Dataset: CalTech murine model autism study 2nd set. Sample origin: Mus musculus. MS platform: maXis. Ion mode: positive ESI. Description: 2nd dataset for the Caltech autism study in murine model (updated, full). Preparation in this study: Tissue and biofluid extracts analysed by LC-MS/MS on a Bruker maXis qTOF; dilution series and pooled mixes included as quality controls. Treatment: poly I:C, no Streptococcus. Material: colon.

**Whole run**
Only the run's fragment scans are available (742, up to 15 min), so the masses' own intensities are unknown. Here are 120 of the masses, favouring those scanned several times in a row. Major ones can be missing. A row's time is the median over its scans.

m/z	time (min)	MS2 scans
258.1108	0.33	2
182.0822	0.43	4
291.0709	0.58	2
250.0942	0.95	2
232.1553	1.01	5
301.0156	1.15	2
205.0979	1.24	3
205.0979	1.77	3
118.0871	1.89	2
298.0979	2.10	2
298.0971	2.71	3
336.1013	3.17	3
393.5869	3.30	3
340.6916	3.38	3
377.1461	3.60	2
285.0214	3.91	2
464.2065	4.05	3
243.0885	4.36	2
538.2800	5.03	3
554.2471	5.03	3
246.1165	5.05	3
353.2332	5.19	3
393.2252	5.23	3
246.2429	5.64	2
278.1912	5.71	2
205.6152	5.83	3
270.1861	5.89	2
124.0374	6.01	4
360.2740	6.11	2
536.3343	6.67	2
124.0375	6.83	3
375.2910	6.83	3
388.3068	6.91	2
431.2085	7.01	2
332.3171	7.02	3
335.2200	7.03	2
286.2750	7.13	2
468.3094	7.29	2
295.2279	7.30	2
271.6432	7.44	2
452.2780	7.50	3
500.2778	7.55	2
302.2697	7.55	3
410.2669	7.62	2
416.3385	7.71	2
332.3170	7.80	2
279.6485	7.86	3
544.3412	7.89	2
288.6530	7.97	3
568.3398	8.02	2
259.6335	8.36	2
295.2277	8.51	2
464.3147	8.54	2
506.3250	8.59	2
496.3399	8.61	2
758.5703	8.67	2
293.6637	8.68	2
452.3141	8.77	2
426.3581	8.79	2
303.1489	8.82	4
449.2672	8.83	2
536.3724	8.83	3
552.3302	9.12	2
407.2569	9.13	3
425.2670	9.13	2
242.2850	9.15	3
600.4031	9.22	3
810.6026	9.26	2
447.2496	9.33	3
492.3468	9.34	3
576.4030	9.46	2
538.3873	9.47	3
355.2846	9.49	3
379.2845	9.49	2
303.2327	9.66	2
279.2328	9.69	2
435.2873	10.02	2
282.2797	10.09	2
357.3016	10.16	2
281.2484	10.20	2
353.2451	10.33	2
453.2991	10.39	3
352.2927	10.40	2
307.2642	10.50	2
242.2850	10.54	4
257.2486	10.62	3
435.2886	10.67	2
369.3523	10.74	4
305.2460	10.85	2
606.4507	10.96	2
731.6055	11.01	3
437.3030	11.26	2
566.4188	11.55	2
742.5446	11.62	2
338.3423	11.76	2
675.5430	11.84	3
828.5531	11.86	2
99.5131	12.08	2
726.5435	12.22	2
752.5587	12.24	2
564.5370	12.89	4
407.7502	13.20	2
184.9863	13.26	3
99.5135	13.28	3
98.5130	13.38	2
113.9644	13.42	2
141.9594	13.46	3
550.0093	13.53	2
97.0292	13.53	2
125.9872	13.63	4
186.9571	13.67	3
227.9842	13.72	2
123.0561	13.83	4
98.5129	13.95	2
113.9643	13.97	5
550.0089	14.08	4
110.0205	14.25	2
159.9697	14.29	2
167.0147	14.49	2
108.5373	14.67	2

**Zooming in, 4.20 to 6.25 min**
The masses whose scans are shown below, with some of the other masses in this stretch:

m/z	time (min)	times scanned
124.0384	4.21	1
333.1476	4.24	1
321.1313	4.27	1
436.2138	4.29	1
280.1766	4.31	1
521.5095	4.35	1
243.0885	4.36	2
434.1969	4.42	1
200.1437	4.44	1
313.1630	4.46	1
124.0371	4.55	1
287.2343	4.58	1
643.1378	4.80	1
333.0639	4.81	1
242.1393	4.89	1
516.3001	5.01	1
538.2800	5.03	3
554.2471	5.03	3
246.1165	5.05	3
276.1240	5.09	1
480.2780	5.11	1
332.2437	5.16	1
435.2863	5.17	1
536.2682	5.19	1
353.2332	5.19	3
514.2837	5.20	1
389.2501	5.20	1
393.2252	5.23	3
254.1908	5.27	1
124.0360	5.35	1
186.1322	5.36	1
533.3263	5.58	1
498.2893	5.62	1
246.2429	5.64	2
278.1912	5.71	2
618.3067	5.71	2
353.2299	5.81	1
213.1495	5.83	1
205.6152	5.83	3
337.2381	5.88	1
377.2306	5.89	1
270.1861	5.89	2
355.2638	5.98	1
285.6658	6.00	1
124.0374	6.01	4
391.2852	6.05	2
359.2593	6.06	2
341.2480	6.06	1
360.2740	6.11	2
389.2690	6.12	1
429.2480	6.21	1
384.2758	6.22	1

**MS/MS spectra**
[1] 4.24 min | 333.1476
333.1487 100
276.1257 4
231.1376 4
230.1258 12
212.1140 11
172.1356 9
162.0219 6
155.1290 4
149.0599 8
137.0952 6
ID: No confident formula. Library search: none.

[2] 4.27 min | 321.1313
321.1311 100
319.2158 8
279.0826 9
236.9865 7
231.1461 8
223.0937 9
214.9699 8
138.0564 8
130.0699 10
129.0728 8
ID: Ion formula C15H22NaO6+; adduct and structure open. Another ion of the same compound would help confirm this.

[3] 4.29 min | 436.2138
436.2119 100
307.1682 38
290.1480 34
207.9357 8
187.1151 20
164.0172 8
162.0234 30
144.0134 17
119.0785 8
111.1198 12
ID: Ion C18H34N3O7S+, likely [M+H]+ of C18H33N3O7S; structure open. Likely class: Carboxylic acids and derivatives. This scan alone may not settle the call.
Peak formulas, by exact mass:
- 436.2119: precursor
- 307.1682: C13H27N2O4S+
- 187.1151: C10H19OS+
- 164.0172: C8H6NOS+
- 162.0234: C5H8NO3S+

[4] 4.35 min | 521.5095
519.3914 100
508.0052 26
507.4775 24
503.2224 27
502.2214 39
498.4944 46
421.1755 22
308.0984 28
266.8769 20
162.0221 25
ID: No confident formula. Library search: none.

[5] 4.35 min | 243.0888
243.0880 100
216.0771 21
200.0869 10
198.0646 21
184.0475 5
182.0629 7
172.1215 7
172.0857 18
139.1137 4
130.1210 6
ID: Likely lumichrome, Cc1cc2nc3[nH]c(=O)[nH]c(=O)c3nc2cc1C or a close isomer (C12H10N4O2, [M+H]+).

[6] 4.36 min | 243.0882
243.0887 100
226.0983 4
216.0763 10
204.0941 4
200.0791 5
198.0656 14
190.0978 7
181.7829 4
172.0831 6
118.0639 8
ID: Likely lumichrome, Cc1cc2nc3[nH]c(=O)[nH]c(=O)c3nc2cc1C or a close isomer (C12H10N4O2, [M+H]+).

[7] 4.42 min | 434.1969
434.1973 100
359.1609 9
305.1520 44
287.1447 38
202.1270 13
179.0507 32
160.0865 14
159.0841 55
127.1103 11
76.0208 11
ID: Ion C18H32N3O7S+, likely [M+H]+ of C18H31N3O7S; structure open. Likely class: Carboxylic acids and derivatives.
Peak formulas, by exact mass:
- 434.1973: precursor
- 287.1447: C13H23N2O3S+
- 202.1270: C10H20NOS+
- 179.0507: C13H7O+
- 159.0841: C8H15OS+
- 76.0208: C2H6NS+
Chance of each structure for C18H31N3O7S [M+H]+:
- 19% CCCCCC(=O)CCSCC(NC(=O)CCC(N)C(=O)O)C(=O)NCC(=O)O (in silico)
- 81% something else

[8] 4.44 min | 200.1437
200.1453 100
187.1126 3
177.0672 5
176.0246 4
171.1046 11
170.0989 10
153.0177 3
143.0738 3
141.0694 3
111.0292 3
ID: Ion C14H18N+, likely [M+H]+ of C14H17N; structure open.

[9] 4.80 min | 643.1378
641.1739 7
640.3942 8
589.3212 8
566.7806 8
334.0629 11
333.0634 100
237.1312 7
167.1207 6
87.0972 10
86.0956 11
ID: [2M+Na]+ of C12H14N4O4S; best candidate, uncertain: Sulfadimethoxine, COc1cc(NS(=O)(=O)c2ccc(N)cc2)nc(OC)n1. Another ion of the same compound would help confirm this.
Peak formulas, by exact mass:
- 86.0956: C5H12N+

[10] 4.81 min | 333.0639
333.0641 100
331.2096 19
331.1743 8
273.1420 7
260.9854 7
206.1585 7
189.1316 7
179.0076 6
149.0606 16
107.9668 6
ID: Appears at about the same time as scan 9, and the two masses fit one molecule, C12H14N4O4S, as [2M+Na]+ there and [M+Na]+ here. The ion is then C12H14N4NaO4S+.

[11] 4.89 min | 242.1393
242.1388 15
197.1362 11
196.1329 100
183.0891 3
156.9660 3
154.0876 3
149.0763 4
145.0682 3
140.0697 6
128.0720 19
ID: Ion C12H20NO4+, likely [M+H]+ of C12H19NO4; structure open.
Peak formulas, by exact mass:
- 242.1388: precursor
- 196.1329: C11H18NO2+ loss of CH2O2
- 128.0720: C6H10NO2+
Chance of each structure for C12H19NO4 [M+H]+:
- 5% 2-(3-ethyl-4-hydroxy-5-oxo-2H-pyrrol-1-yl)hexanoic acid, CCCCC(C(=O)O)N1CC(CC)=C(O)C1=O
- 5% 4-methyl-2-(4-methyl-2,6-dioxopiperidin-1-yl)pentanoic acid, CC(C)CC(C(=O)O)N1C(=O)CC(C)CC1=O
- 4% 2-(2,7-dioxoazepan-1-yl)-3-methylpentanoic acid, CCC(C)C(C(=O)O)N1C(=O)CCCCC1=O
- 4% CC(=O)C1CCC(=O)N1C(CC(C)C)C(=O)O (in silico)
- 82% something else

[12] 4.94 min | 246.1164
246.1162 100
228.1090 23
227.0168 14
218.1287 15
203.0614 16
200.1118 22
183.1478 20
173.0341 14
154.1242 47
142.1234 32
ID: Tentative composition C11H20NO3S+.

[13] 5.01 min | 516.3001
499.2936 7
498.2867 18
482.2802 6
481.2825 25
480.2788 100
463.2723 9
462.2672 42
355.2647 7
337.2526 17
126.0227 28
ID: Putatively taurohyocholic acid (C26H45NO7S, [M+H]+): CC(CCC(=O)NCCS(=O)(=O)O)C1CCC2C3C(O)C(O)C4CC(O)CCC4(C)C3CCC12C Regioisomers cannot be ruled out by MS2.
Peak formulas, by exact mass:
- 498.2867: C26H44NO6S+ loss of H2O
- 480.2788: C26H42NO5S+ loss of 2 H2O
- 462.2672: C26H40NO4S+ loss of 3 H2O
- 355.2647: C24H35O2+
- 337.2526: C24H33O+
- 126.0227: C2H8NO3S+

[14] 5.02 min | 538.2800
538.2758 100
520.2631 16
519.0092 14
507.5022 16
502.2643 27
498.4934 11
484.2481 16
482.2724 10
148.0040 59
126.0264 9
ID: Comes out with scan 13, and together they fit one molecule, C26H45NO7S, as [M+H]+ there and [M+Na]+ here. From this scan alone: Mass differences fit 3 H2O to 484.2481. No confident formula. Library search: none.

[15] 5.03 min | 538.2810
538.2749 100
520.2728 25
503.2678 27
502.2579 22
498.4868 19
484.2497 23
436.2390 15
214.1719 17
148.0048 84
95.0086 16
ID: Elutes with scan 13, and together they fit one molecule, C26H45NO7S, as [M+H]+ there and [M+Na]+ here. From this scan alone: Mass differences fit H2O to 520.2728, 3 H2O to 484.2497. Tentative formulas, best first: C26H45NNaO7S+ 0.16. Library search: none.

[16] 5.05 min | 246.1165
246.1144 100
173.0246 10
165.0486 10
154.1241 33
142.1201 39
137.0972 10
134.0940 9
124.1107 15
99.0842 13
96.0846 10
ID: Low-mass fragments fit 154.1241 C9H16NO+, 137.0972 C9H13O+. No confident formula. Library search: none.

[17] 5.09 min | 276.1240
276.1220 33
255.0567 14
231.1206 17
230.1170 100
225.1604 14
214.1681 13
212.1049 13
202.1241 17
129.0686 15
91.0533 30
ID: Ion C15H18NO4+, likely [M+H]+ of C15H17NO4; structure open.
Peak formulas, by exact mass:
- 276.1220: precursor
- 230.1170: C14H16NO2+ loss of CH2O2
- 212.1049: C11H16O4+•
- 202.1241: C13H16NO+ loss of C2H2O3

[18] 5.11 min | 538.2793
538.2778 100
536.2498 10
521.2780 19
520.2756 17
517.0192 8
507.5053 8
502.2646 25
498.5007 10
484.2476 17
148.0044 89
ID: Comes out with scan 13, and together they fit one molecule, C26H45NO7S, as [M+H]+ there and [M+Na]+ here. Going by this scan only: Mass differences fit 3 H2O to 484.2476. No confident formula. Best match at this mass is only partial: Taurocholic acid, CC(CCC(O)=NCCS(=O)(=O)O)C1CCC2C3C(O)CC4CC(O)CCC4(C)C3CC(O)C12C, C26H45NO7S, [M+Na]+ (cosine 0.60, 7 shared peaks).

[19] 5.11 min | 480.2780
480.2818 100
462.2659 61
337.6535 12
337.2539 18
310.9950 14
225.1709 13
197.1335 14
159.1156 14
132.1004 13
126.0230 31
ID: Tentative composition C26H42NO5S+.

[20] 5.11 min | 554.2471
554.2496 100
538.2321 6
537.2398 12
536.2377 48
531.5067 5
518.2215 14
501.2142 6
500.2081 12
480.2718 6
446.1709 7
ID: Mass differences fit H2O to 536.2377. No confident formula. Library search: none.

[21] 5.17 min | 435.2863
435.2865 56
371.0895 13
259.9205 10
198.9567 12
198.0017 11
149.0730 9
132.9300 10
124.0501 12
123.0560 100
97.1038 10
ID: Tentative composition C27H40NaO3+. Another ion of the same compound would help confirm this. Much of the strong signal is not assigned to this ion.

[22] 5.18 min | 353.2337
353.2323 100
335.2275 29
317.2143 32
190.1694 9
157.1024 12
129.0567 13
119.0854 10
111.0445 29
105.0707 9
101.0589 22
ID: Tentative composition C20H33O5+.

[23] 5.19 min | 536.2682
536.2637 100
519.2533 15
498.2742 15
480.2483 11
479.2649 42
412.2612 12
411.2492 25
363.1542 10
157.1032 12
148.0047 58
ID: Tentative composition C26H43NNaO7S+. This scan alone may not settle the call.

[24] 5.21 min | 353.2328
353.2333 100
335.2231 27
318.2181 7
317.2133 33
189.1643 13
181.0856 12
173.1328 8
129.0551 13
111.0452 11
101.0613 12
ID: Ion formula C20H33O5+; adduct and structure open.
Peak formulas, by exact mass:
- 353.2333: precursor
- 335.2231: C20H31O4+ loss of H2O
- 317.2133: C20H29O3+ loss of 2 H2O
- 189.1643: C14H21+
- 181.0856: C10H13O3+
- 173.1328: C13H17+
- 129.0551: C6H9O3+
- 111.0452: C6H7O2+

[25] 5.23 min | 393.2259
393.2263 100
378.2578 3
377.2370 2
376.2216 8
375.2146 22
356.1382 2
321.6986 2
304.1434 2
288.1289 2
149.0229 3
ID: Tentative composition C20H34NaO6+.
Peak formulas, by exact mass:
- 393.2263: precursor
- 376.2216: C20H33NaO5+•
- 375.2146: C20H32NaO5+ loss of H2O
- 149.0229: C8H5O3+
Chance of each structure for C20H34O6 [M+Na]+:
- 11% 6-keto-PGF1a, CCCCCC(O)C=CC1C(O)CC(O)C1CC(=O)CCCCC(=O)O
- 4% CCCCCC=CCC(O)C=CC(O)C1CC(O)C(CCCC(=O)O)O1
- 85% something else

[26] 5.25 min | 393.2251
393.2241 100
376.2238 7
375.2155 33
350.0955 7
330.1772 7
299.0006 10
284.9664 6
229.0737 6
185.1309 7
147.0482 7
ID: [M+Na]+ of C20H34O6; best candidate, uncertain: 6-keto-PGF1a, CCCCCC(O)C=CC1C(O)CC(O)C1CC(=O)CCCCC(=O)O.

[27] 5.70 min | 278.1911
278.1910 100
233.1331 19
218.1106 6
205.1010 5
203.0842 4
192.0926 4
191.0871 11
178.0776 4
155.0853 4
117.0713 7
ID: Ion formula C20H24N+; adduct and structure open.
Peak formulas, by exact mass:
- 278.1910: precursor
- 233.1331: C18H17+ loss of C2H7N
- 218.1106: C17H14+•
- 205.1010: C16H13+ loss of C4H11N
- 191.0871: C15H11+ loss of C5H13N
- 178.0776: C14H10+•
- 155.0853: C12H11+
- 117.0713: C9H9+

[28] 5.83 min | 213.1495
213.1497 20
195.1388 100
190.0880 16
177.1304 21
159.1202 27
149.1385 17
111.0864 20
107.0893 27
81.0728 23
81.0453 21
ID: Ion C12H21O3+, likely [M+H]+ of C12H20O3; structure open.

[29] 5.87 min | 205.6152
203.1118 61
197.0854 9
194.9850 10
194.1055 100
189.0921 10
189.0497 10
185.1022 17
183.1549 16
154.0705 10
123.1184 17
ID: No confident formula. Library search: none.

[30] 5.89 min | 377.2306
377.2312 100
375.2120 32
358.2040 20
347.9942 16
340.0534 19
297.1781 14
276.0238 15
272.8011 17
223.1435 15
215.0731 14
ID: Tentative composition C20H34NaO5+. Much of the strong signal is not assigned to this ion.

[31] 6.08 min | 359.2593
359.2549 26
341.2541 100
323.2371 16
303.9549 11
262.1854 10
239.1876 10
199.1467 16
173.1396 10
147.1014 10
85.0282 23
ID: Ion formula C23H35O3+; adduct and structure open.

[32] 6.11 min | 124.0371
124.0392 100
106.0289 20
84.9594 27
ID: Tentative composition C6H6NO2+.

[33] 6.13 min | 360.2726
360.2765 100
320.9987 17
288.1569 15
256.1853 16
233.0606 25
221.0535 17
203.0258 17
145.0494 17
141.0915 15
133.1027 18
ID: Tentative composition C19H38NO5+. This scan alone may not settle the call. Much of the strong signal is not assigned to this ion.

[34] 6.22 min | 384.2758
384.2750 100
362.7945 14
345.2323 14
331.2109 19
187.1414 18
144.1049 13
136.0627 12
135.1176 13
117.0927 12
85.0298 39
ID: Low-mass fragments fit 135.1176 C10H15+, 85.0298 C4H5O2+. No confident formula. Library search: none.

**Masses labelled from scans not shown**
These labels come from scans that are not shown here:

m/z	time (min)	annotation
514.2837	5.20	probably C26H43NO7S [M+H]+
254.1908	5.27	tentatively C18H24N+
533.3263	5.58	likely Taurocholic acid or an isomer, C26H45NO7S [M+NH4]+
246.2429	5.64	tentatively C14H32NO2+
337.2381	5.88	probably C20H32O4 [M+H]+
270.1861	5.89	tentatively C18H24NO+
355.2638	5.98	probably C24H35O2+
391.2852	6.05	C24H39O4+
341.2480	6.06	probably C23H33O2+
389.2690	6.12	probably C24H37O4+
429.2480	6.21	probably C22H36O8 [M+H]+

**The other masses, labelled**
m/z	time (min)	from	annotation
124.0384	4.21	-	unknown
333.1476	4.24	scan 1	unknown
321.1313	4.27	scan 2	probably C15H22NaO6+
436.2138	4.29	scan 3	probably C18H33N3O7S [M+H]+
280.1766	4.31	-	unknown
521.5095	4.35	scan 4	unknown
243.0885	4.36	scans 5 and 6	likely lumichrome or an isomer, C12H10N4O2 [M+H]+
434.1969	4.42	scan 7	probably C18H31N3O7S [M+H]+
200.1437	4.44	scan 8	probably C14H17N [M+H]+
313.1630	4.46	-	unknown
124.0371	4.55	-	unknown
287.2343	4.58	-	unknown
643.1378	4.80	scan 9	tentatively Sulfadimethoxine, C12H14N4O4S [2M+Na]+, often an added standard
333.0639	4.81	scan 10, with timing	probably [M+Na]+ of the molecule that gives 643.1378 (tentatively Sulfadimethoxine), often an added standard
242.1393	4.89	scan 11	probably C12H19NO4 [M+H]+
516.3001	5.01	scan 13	putatively taurohyocholic acid, C26H45NO7S [M+H]+
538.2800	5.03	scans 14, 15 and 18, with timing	probably [M+Na]+ of the molecule that gives 516.3001 (putatively taurohyocholic acid)
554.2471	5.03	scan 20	unknown
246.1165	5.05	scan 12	tentatively C11H20NO3S+
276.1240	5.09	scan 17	probably C15H17NO4 [M+H]+
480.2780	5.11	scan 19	tentatively C26H42NO5S+
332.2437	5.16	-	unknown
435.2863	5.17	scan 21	tentatively C27H40NaO3+ (the spectrum may be mixed)
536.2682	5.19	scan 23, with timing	probably [M+Na]+ of the molecule that gives 514.2837 (C26H43NO7S)
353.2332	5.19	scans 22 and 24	tentatively C20H33O5+
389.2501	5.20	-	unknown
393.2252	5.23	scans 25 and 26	tentatively 6-keto-PGF1a, C20H34O6 [M+Na]+
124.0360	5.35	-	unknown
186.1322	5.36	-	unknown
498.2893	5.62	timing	probably [M+H-H2O]+ of the molecule that gives 533.3263 (likely Taurocholic acid or an isomer)
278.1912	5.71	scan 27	C20H24N+
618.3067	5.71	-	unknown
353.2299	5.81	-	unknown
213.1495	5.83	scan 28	probably C12H20O3 [M+H]+
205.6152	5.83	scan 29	unknown
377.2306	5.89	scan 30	tentatively C20H34NaO5+ (the spectrum may be mixed)
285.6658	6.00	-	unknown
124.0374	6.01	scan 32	tentatively C6H6NO2+
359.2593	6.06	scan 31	probably C23H35O3+
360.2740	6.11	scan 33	tentatively C19H38NO5+ (the spectrum may be mixed)
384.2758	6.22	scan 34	unknown

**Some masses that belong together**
- At 4.80 min, 2 masses probably come from one molecule, tentatively Sulfadimethoxine (C12H14N4O4S), often an added standard: 643.1378 [2M+Na]+ and 333.0639 [M+Na]+.
- At 5.01 min, 2 masses probably come from one molecule, putatively taurohyocholic acid (C26H45NO7S): 516.3001 [M+H]+ and 538.2800 [M+Na]+.
- At 5.20 min, 2 masses probably come from one molecule, C26H43NO7S: 514.2837 [M+H]+ and 536.2682 [M+Na]+.
- At 5.58 min, 2 masses probably come from one molecule, likely Taurocholic acid or an isomer (C26H45NO7S): 533.3263 [M+NH4]+ and 498.2893 [M+H-H2O]+.